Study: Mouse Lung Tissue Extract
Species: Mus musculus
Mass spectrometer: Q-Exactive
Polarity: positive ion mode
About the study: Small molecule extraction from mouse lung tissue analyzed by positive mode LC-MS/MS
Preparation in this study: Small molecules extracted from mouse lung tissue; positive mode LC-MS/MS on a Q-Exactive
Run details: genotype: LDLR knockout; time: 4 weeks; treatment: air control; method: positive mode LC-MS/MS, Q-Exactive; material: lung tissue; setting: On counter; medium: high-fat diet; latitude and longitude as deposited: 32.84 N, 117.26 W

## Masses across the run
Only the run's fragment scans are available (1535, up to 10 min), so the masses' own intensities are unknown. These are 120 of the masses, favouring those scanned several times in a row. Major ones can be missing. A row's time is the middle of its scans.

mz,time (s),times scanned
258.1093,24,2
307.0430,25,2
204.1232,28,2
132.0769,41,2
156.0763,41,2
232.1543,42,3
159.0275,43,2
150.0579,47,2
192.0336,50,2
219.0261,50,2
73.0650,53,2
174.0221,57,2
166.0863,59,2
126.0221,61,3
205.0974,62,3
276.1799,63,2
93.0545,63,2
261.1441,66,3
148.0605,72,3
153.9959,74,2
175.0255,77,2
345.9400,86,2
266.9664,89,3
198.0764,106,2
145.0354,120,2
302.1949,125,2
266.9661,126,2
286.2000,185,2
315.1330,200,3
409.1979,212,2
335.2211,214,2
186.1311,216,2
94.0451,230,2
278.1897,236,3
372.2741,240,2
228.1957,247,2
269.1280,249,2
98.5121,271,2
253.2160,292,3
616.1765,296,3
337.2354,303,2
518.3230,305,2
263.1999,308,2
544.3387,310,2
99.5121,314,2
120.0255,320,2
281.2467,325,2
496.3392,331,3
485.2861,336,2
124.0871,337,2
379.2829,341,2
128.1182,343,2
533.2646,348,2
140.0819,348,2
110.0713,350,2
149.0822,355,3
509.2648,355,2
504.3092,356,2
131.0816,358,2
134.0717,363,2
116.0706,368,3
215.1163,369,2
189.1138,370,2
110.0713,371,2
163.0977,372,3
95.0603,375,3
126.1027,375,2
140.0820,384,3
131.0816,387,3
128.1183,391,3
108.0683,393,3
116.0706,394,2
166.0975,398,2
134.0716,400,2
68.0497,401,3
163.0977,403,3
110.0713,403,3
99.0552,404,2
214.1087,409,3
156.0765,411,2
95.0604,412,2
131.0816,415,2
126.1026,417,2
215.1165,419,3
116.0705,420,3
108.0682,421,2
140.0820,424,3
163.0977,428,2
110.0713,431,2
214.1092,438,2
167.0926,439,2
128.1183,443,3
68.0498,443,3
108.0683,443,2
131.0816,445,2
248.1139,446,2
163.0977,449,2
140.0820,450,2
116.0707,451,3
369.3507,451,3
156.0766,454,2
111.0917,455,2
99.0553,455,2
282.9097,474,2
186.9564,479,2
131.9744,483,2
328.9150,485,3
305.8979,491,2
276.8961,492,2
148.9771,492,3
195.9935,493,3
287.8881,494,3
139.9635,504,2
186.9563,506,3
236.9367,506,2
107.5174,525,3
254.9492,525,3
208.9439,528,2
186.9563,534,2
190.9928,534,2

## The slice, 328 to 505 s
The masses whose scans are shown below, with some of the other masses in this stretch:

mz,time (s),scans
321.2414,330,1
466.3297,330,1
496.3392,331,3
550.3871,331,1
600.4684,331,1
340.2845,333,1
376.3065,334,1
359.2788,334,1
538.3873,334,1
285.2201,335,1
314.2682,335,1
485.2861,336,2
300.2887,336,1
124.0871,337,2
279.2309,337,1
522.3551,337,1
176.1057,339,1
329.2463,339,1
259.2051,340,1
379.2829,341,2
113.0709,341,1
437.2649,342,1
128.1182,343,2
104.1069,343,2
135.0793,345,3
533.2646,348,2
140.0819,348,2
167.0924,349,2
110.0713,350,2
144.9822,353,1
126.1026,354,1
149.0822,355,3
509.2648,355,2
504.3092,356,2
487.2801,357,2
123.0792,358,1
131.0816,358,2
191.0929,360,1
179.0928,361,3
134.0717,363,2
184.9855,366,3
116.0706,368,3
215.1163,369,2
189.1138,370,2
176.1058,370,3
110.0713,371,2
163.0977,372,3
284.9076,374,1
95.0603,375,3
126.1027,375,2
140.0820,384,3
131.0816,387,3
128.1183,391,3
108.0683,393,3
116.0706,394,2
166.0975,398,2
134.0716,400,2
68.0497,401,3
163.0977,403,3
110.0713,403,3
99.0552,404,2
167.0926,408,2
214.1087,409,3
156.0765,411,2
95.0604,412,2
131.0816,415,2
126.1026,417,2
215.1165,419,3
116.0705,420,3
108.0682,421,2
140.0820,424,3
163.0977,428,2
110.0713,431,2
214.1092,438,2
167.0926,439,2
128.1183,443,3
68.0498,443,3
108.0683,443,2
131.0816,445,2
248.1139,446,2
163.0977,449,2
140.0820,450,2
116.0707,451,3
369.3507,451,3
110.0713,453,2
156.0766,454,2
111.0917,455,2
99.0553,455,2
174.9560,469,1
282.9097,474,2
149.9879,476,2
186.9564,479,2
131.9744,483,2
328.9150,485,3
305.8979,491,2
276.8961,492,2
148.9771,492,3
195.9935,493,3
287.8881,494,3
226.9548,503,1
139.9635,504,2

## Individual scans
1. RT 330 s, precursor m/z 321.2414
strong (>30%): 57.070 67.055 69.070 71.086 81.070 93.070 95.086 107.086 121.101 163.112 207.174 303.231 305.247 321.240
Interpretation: The ion is C20H33O3+. Possibly formed in the source. Confidence 1.00.
Annotated peaks: 57.070: C4H9+; 67.055: C5H7+; 69.070: C5H9+; 71.086: C5H11+; 81.070: C6H9+; 93.070: C7H9+; 95.086: C7H11+; 107.086: C8H11+; 121.101: C9H13+; 163.112: C11H15O+ (C9H18O2 lost); 207.174: C14H23O+ (C6H10O2 lost); 303.231: C20H31O2+ (H2O lost); 321.240: precursor

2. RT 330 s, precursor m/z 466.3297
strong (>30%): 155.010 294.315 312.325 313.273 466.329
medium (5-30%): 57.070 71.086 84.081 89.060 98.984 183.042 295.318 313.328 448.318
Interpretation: Likely formula C23H48NO6P ([M+H]+, ion C23H49NO6P+). Confidence 0.91. Class: Glycerophospholipids.
Annotated peaks: 57.070: C4H9+; 71.086: C5H11+; 84.081: C5H10N+; 98.984: H4O4P+; 155.010: C3H8O5P+; 183.042: C5H12O5P+; 294.315: C20H40N+ (C3H9O6P lost); 312.325: C20H42NO+ (C3H7O5P lost); 313.273: C19H37O3+ (C4H12NO3P lost); 448.318: C23H47NO5P+ (H2O lost); 466.329: precursor

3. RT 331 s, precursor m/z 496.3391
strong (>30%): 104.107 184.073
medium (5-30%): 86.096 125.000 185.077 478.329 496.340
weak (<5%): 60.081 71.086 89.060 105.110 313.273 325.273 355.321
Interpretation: [M+H]+ of LPC 16:0, C24H50NO7P (rule-based lipid annotation).
Annotated peaks: 86.096: C5H12N+; 104.107: C5H14NO+; 125.000: C2H6O4P+; 184.073: C5H15NO4P+; 478.329: C24H49NO6P+ (H2O lost); 496.340: precursor

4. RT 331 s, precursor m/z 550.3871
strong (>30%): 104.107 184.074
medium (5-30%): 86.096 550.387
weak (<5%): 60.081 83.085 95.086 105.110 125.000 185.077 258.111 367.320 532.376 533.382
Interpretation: Lipid: LPC 20:1 (C28H56NO7P, [M+H]+).
Annotated peaks: 60.081: C3H10N+; 86.096: C5H12N+; 104.107: C5H14NO+; 125.000: C2H6O4P+; 184.074: C5H15NO4P+; 532.376: C28H55NO6P+ (H2O lost); 550.387: precursor

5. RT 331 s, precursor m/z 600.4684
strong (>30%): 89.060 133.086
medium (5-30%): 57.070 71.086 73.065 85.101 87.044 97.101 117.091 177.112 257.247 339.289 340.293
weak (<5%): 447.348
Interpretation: Neutral formula C30H62O10 ([M+NH4]+); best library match Polidocanol, SMILES C(COCCOCCOCCCCCCCCCCCC)OCCOCCOCCOCCOCCOCCO. Chain isomers are possible.
Annotated peaks: 57.070: C4H9+; 71.086: C5H11+; 73.065: C4H9O+; 85.101: C6H13+; 87.044: C4H7O2+; 89.060: C4H9O2+; 97.101: C7H13+; 117.091: C6H13O2+; 133.086: C6H13O3+; 177.112: C8H17O4+; 257.247: C16H33O2+

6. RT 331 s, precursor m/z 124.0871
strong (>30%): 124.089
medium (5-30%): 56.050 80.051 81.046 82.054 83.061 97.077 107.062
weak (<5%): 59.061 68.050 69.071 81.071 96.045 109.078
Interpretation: Neutral losses: NH3 to 107.062, HCN to 97.077. By mass alone: 97.077 C5H9N2+, 83.061 C4H7N2+, 81.071 C6H9+, 81.046 C4H5N2+, 80.051 C5H6N+, 69.071 C5H9+, 68.050 C4H6N+, 59.061 C2H7N2+, 56.050 C3H6N+.

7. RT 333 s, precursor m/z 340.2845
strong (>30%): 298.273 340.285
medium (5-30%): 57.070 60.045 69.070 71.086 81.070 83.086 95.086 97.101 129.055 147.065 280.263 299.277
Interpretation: Likely formula C20H37NO3 ([M+H]+, ion C20H38NO3+). Confidence 0.79. Class: Fatty Acyls.
Annotated peaks: 57.070: C4H9+; 60.045: C2H6NO+; 69.070: C5H9+; 71.086: C5H11+; 81.070: C6H9+; 83.086: C6H11+; 95.086: C7H11+; 97.101: C7H13+; 129.055: C6H9O3+; 280.263: C18H34NO+ (C2H4O2 lost); 298.273: C18H36NO2+ (C2H2O lost); 340.285: precursor

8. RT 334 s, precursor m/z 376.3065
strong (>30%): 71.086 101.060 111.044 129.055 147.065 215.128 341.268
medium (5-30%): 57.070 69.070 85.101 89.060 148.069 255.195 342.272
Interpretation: Likely formula C20H38O5 ([M+NH4]+, ion C20H42NO5+). Confidence 0.99. Class: Fatty Acyls.
Annotated peaks: 57.070: C4H9+; 69.070: C5H9+; 71.086: C5H11+; 85.101: C6H13+; 101.060: C5H9O2+; 111.044: C6H7O2+; 129.055: C6H9O3+; 147.065: C6H11O4+; 341.268: C20H37O4+ (H2O + NH3 lost)

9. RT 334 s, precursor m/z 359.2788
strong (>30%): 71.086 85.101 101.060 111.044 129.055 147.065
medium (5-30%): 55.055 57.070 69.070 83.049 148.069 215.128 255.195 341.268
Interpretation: Elutes with scan 8, and together they fit one molecule, C20H38O5, as [M+NH4]+ there and [M+H]+ here. That would make the ion C20H39O5+.
Annotated peaks: 55.055: C4H7+; 57.070: C4H9+; 69.070: C5H9+; 71.086: C5H11+; 83.049: C5H7O+; 85.101: C6H13+; 101.060: C5H9O2+; 111.044: C6H7O2+; 129.055: C6H9O3+; 147.065: C6H11O4+; 215.128: C11H19O4+ (C9H20O lost); 255.195: C15H27O3+ (C5H12O2 lost); 341.268: C20H37O4+ (H2O lost)

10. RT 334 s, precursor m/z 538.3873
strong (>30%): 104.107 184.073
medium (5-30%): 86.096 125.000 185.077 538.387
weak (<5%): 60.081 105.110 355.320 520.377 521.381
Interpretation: Fragments are those of a lysophosphatidylcholine. Mass fits LPC 19:0, C27H56NO7P, as [M+H]+.
Annotated peaks: 60.081: C3H10N+; 86.096: C5H12N+; 104.107: C5H14NO+; 125.000: C2H6O4P+; 184.073: C5H15NO4P+; 538.387: precursor

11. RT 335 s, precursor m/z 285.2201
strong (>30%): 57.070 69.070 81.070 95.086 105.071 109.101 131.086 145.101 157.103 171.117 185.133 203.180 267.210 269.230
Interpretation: Neutral losses: H2O to 267.210. By mass alone: 171.117 C13H15+, 145.101 C11H13+, 131.086 C10H11+, 109.101 C8H13+, 105.071 C8H9+, 95.086 C7H11+, 81.070 C6H9+, 69.070 C5H9+, 57.070 C4H9+.

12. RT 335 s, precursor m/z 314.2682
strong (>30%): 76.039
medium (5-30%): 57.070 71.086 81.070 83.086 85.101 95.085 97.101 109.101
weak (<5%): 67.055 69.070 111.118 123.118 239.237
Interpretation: C18H35NO3, seen as [M+H]+. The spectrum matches N-palmitoylglycine, CCCCCCCCCCCCCCCC(=O)NCC(=O)O (MSI level 2). The spectrum does not place double bonds or branches.
Annotated peaks: 57.070: C4H9+; 67.055: C5H7+; 69.070: C5H9+; 71.086: C5H11+; 76.039: C2H6NO2+; 81.070: C6H9+; 83.086: C6H11+; 85.101: C6H13+; 95.085: C7H11+; 97.101: C7H13+; 109.101: C8H13+

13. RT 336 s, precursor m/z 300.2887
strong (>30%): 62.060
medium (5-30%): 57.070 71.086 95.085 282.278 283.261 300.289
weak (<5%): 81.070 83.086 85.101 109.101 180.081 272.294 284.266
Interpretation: [M+H]+ of Palmitoylethanolamide (C18H37NO2); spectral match. CCCCCCCCCCCCCCCC(=O)NCCO Chain, branch and double-bond positions are not determined.
Annotated peaks: 57.070: C4H9+; 62.060: C2H8NO+; 71.086: C5H11+; 81.070: C6H9+; 83.086: C6H11+; 85.101: C6H13+; 95.085: C7H11+; 109.101: C8H13+; 282.278: C18H36NO+ (H2O lost); 283.261: C18H35O2+ (NH3 lost); 300.289: precursor

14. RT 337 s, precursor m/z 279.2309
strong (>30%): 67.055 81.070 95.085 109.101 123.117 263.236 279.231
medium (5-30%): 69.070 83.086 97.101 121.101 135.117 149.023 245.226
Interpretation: The ion is C18H31O2+. Confidence 1.00. Class: Fatty Acyls.
Annotated peaks: 67.055: C5H7+; 69.070: C5H9+; 81.070: C6H9+ (C12H22O2 lost); 83.086: C6H11+ (C12H20O2 lost); 95.085: C7H11+ (C11H20O2 lost); 97.101: C7H13+ (C11H18O2 lost); 109.101: C8H13+ (C10H18O2 lost); 121.101: C9H13+ (C9H18O2 lost); 123.117: C9H15+ (C9H16O2 lost); 135.117: C10H15+ (C8H16O2 lost); 279.231: precursor

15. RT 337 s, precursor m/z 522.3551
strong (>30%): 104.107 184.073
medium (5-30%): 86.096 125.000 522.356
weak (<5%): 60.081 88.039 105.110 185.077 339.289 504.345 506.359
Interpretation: LPC 18:1, C26H52NO7P, [M+H]+; lysophosphatidylcholine by its class-specific fragments.
Annotated peaks: 60.081: C3H10N+; 86.096: C5H12N+; 104.107: C5H14NO+; 125.000: C2H6O4P+; 184.073: C5H15NO4P+; 522.356: precursor

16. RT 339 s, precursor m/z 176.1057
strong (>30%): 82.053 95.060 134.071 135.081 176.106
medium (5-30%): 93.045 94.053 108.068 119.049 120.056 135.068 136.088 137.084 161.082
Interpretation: Ion formula probably C11H14NO+. Another ion of the same compound would help confirm this.

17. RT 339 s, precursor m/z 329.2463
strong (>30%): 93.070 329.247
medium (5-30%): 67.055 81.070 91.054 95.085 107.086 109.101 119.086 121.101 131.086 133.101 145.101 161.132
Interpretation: The ion is C22H33O2+. Confidence 1.00.
Annotated peaks: 67.055: C5H7+; 81.070: C6H9+; 91.054: C7H7+; 93.070: C7H9+; 95.085: C7H11+; 107.086: C8H11+; 109.101: C8H13+; 119.086: C9H11+; 121.101: C9H13+; 131.086: C10H11+ (C12H22O2 lost); 133.101: C10H13+ (C12H20O2 lost); 145.101: C11H13+ (C11H20O2 lost); 161.132: C12H17+ (C10H16O2 lost); 329.247: precursor

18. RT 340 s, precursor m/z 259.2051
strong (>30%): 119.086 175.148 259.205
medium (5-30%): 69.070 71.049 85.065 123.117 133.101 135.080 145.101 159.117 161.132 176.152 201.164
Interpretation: The ion is C18H27O+. Confidence 1.00. Class: Prenol lipids.
Annotated peaks: 69.070: C5H9+ (C13H18O lost); 71.049: C4H7O+ (C14H20 lost); 85.065: C5H9O+ (C13H18 lost); 119.086: C9H11+ (C9H16O lost); 123.117: C9H15+ (C9H12O lost); 133.101: C10H13+ (C8H14O lost); 135.080: C9H11O+ (C9H16 lost); 145.101: C11H13+ (C7H14O lost); 159.117: C12H15+ (C6H12O lost); 161.132: C12H17+ (C6H10O lost); 175.148: C13H19+ (C5H8O lost); 201.164: C15H21+ (C3H6O lost); 259.205: precursor

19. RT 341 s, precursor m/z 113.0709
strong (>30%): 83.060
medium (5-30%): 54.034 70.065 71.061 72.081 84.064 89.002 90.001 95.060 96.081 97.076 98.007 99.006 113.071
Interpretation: Likely formula C5H8N2O ([M+H]+, ion C5H9N2O+). Confidence 0.78.
Annotated peaks: 54.034: C3H4N+ (C2H5NO lost); 70.065: C4H8N+ (HNCO lost); 71.061: C3H7N2+ (C2H2O lost); 83.060: C4H7N2+ (CH2O lost); 95.060: C5H7N2+ (H2O lost); 113.071: precursor

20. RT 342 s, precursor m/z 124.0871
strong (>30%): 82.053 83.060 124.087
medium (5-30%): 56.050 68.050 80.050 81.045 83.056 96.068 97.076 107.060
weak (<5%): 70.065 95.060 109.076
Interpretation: The ion is C6H10N3+. Confidence 1.00.
Annotated peaks: 56.050: C3H6N+ (C3H4N2 lost); 68.050: C4H6N+ (C2H4N2 lost); 70.065: C4H8N+ (C2H2N2 lost); 80.050: C5H6N+ (CH4N2 lost); 81.045: C4H5N2+ (C2H5N lost); 83.060: C4H7N2+ (C2H3N lost); 95.060: C5H7N2+ (CH3N lost); 97.076: C5H9N2+ (HCN lost); 107.060: C6H7N2+ (NH3 lost); 124.087: precursor

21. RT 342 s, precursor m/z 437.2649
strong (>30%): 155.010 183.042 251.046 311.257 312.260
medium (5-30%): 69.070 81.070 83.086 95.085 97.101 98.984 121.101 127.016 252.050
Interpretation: Likely formula C21H41O7P ([M+H]+, ion C21H42O7P+). Confidence 0.97. Class: Glycerophospholipids.
Structure candidates for C21H41O7P [M+H]+, most likely first: CCCCCCC=CCCCCCCCC(=O)OCC(O)COP(=O)(O)OCC (in silico) 20%; other 80%
Annotated peaks: 69.070: C5H9+; 81.070: C6H9+; 83.086: C6H11+; 95.085: C7H11+; 97.101: C7H13+; 98.984: H4O4P+; 121.101: C9H13+; 127.016: C2H8O4P+; 155.010: C3H8O5P+; 183.042: C5H12O5P+; 311.257: C19H35O3+ (C2H7O4P lost)

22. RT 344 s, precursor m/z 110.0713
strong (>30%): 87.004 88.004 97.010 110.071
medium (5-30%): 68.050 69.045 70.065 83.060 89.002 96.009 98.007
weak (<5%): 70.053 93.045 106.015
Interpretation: The ion is C5H8N3+. A better scan would help confirm this.

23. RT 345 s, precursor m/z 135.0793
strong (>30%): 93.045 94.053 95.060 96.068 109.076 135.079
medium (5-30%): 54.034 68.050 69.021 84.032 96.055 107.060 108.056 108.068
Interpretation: The ion is C9H11O+. A better scan would help confirm this. Much of the strong signal is not assigned to this ion.

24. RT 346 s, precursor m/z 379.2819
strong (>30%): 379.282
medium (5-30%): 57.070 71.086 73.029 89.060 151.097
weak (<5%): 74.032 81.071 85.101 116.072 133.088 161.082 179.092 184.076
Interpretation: Likely formula C21H40O4 ([M+Na]+, ion C21H40NaO4+). Confidence 0.86.
Annotated peaks: 57.070: C4H9+; 71.086: C5H11+; 73.029: C3H5O2+; 81.071: C6H9+; 85.101: C6H13+; 151.097: C6H15O4+; 379.282: precursor

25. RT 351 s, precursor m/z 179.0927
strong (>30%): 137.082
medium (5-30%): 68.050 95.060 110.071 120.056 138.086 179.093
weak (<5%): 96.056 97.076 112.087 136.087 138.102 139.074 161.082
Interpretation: Likely formula C8H10N4O ([M+H]+, ion C8H11N4O+). Confidence 0.84.
Annotated peaks: 68.050: C4H6N+ (C4H5N3O lost); 95.060: C5H7N2+ (C3H4N2O lost); 96.056: C4H6N3+ (C4H5NO lost); 110.071: C5H8N3+ (C3H3NO lost); 120.056: C6H6N3+ (C2H5NO lost); 137.082: C6H9N4+ (C2H2O lost); 179.093: precursor

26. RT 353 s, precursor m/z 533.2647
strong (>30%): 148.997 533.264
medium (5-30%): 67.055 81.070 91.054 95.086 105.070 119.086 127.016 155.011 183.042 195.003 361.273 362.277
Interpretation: Likely formula C27H43O7P ([M+Na]+, ion C27H43NaO7P+). Confidence 0.86.
Structure candidates for C27H43O7P [M+Na]+, most likely first: CCC=CCC=CCC=CCC=CCC=CCC=CCCC(=O)OCC(O)COP(=O)(O)OCC (in silico) 19%; CCC=CCC=CCC=CCC=CCC=CCC=CCCC(=O)OCC(O)COP(=O)(OC)OC 3%; other 78%
Annotated peaks: 67.055: C5H7+; 81.070: C6H9+; 91.054: C7H7+; 95.086: C7H11+; 105.070: C8H9+; 119.086: C9H11+; 148.997: C2H7NaO4P+; 195.003: C3H9NaO6P+; 533.264: precursor

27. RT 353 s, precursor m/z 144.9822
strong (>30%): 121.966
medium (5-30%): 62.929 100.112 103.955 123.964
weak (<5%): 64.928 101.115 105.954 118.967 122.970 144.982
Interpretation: Reads as inorganic or metal-containing ion. Confidence 0.80.

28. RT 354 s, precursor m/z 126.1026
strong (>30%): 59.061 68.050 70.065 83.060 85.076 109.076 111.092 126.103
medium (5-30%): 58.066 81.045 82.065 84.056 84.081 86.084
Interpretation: The ion is C6H12N3+. Confidence 1.00.
Annotated peaks: 58.066: C3H8N+ (C3H4N2 lost); 59.061: C2H7N2+ (C4H5N lost); 68.050: C4H6N+ (C2H6N2 lost); 70.065: C4H8N+ (C2H4N2 lost); 81.045: C4H5N2+ (C2H7N lost); 82.065: C5H8N+ (CH4N2 lost); 83.060: C4H7N2+ (C2H5N lost); 84.056: C3H6N3+ (C3H6 lost); 84.081: C5H10N+ (CH2N2 lost); 85.076: C4H9N2+ (C2H3N lost); 109.076: C6H9N2+ (NH3 lost); 126.103: precursor

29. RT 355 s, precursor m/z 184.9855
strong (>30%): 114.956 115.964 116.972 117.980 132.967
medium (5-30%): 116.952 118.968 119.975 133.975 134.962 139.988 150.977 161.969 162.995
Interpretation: Reads as inorganic or metal-containing ion. Confidence 0.80.

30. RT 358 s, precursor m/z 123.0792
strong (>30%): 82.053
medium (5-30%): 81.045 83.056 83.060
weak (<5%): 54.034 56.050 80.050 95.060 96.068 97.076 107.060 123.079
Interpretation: By mass alone: 83.060 C4H7N2+, 81.045 C4H5N2+.

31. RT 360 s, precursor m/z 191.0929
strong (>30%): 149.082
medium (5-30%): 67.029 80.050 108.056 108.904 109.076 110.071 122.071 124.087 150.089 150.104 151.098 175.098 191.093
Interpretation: Likely formula C9H10N4O ([M+H]+, ion C9H11N4O+). Confidence 0.89.
Annotated peaks: 67.029: C3H3N2+ (C6H8N2O lost); 80.050: C5H6N+ (C4H5N3O lost); 108.056: C5H6N3+ (C4H5NO lost); 109.076: C6H9N2+ (C3H2N2O lost); 110.071: C5H8N3+ (C4H3NO lost); 122.071: C6H8N3+ (C3H3NO lost); 124.087: C6H10N3+ (C3HNO lost); 149.082: C7H9N4+ (C2H2O lost); 191.093: precursor

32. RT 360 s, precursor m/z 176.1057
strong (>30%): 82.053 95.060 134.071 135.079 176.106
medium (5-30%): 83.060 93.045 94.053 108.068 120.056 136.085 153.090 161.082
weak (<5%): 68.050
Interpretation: Ion formula probably C11H14NO+. The call may need more than this one scan. Confidence 0.53.
Annotated peaks: 68.050: C4H6N+ (C7H8O lost); 134.071: C9H10O+•; 135.079: C9H11O+ (C2H3N lost); 176.106: precursor

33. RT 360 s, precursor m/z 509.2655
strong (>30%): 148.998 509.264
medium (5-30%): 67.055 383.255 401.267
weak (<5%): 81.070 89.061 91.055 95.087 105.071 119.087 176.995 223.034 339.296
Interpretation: Ion formula probably C25H43NaO7P+. Confidence 0.69.
Structure candidates for C25H43O7P [M+Na]+, most likely first: CCCCCC=CCC=CCC=CCC=CCCCC(=O)OCC(O)COP(=O)(O)OCC (in silico) 11%; other 89%
Annotated peaks: 67.055: C5H7+; 81.070: C6H9+; 91.055: C7H7+; 95.087: C7H11+; 105.071: C8H9+; 148.998: C2H7NaO4P+; 223.034: C5H13NaO6P+; 509.264: precursor

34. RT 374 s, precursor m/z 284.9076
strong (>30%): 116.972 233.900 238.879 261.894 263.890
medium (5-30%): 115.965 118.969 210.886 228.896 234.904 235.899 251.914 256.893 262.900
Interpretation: Reads as inorganic or metal-containing ion. Confidence 0.80.

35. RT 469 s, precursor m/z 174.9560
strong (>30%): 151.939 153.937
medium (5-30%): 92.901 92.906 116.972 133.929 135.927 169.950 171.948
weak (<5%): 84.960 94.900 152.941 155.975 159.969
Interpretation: Reads as inorganic or metal-containing ion. Confidence 0.80.

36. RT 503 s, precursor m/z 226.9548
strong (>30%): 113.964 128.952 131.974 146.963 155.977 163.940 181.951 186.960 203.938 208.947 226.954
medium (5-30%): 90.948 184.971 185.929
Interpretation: Reads as inorganic or metal-containing ion. Confidence 0.80.

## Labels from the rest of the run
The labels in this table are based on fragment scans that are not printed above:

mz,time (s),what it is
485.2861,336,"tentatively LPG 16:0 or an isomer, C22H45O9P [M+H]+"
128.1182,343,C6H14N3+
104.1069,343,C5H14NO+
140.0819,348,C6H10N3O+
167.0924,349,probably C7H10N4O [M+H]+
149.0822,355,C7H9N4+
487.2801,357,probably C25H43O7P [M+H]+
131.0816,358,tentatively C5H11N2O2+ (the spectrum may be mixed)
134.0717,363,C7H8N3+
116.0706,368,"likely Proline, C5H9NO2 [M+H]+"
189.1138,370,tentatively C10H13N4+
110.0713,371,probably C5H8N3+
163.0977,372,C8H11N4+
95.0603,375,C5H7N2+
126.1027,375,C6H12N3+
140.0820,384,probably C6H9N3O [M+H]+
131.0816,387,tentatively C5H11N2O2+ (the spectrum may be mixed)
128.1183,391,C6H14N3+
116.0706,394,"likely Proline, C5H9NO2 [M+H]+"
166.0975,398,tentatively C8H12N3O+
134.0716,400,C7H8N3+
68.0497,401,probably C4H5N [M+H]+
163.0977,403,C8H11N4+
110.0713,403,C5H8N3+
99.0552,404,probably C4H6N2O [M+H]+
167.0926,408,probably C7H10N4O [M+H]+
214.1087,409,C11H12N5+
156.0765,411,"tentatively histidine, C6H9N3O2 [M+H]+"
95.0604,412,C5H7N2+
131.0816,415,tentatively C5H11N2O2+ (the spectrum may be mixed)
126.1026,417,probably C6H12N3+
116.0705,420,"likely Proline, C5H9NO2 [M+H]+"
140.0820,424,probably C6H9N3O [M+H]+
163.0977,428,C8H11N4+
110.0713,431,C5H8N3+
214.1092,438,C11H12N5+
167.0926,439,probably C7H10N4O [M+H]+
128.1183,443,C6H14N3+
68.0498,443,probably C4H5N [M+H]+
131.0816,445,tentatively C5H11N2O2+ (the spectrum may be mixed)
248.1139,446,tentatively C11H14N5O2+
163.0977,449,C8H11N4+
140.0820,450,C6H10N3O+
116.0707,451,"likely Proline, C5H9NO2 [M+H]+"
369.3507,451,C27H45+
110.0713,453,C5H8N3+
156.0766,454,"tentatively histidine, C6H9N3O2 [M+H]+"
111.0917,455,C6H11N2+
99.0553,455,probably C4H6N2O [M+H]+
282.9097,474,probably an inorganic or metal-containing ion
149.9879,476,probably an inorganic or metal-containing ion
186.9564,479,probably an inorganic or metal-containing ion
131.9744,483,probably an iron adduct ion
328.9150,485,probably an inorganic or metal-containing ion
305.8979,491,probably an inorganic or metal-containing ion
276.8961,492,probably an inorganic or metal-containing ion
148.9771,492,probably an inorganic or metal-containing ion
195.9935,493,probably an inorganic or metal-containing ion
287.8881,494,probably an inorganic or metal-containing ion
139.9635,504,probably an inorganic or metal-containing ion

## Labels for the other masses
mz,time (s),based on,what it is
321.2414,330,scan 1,C20H33O3+
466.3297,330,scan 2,probably C23H48NO6P [M+H]+
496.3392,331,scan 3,"LPC 16:0, C24H50NO7P [M+H]+"
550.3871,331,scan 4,"LPC 20:1, C28H56NO7P [M+H]+"
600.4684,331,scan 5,"putatively Polidocanol or an isomer, C30H62O10 [M+NH4]+, usually a lab contaminant"
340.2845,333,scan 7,probably C20H37NO3 [M+H]+
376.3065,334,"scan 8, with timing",probably [M+NH4]+ of the molecule that gives 359.2788 (C20H38O5)
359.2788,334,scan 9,probably C20H38O5 [M+H]+
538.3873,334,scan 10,"LPC 19:0, C27H56NO7P [M+H]+"
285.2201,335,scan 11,unknown
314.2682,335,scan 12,"putatively N-palmitoylglycine or an isomer, C18H35NO3 [M+H]+"
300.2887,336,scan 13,"putatively Palmitoylethanolamide or an isomer, C18H37NO2 [M+H]+"
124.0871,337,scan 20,C6H10N3+
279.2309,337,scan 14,C18H31O2+
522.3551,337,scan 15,"LPC 18:1, C26H52NO7P [M+H]+"
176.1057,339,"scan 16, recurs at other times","tentatively C11H14NO+ (perhaps background, or a peak's tail)"
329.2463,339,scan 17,C22H33O2+
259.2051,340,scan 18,C18H27O+
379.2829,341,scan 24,probably C21H40O4 [M+Na]+
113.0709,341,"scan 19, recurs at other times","probably C5H8N2O [M+H]+ (perhaps background, or a peak's tail)"
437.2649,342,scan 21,probably C21H41O7P [M+H]+
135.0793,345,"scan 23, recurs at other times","probably C9H11O+ (the spectrum may be mixed) (perhaps background, or a peak's tail)"
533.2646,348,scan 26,probably C27H43O7P [M+Na]+
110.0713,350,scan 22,probably C5H8N3+
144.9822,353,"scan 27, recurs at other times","probably an inorganic or metal-containing ion (perhaps background, or a peak's tail)"
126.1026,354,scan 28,C6H12N3+
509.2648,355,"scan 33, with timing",probably [M+Na]+ of the molecule that gives 487.2801 (C25H43O7P)
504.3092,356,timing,probably [M+NH4]+ of the molecule that gives 487.2801 (C25H43O7P)
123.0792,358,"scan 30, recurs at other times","unknown (perhaps background, or a peak's tail)"
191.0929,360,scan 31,probably C9H10N4O [M+H]+
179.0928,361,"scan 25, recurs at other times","probably C8H10N4O [M+H]+ (perhaps background, or a peak's tail)"
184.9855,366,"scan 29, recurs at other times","probably an inorganic or metal-containing ion (perhaps background, or a peak's tail)"
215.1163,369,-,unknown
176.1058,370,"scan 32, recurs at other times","tentatively C11H14NO+ (perhaps background, or a peak's tail)"
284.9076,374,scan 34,probably an inorganic or metal-containing ion
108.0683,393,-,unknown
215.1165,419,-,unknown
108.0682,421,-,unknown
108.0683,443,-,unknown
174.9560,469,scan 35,probably an inorganic or metal-containing ion
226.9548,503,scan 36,probably an inorganic or metal-containing ion

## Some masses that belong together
- At 334 s, 2 masses probably come from one molecule, C20H38O5: 359.2788 [M+H]+ and 376.3065 [M+NH4]+.
- At 357 s, 3 masses probably come from one molecule, C25H43O7P: 487.2801 [M+H]+, 509.2648 [M+Na]+ and 504.3092 [M+NH4]+.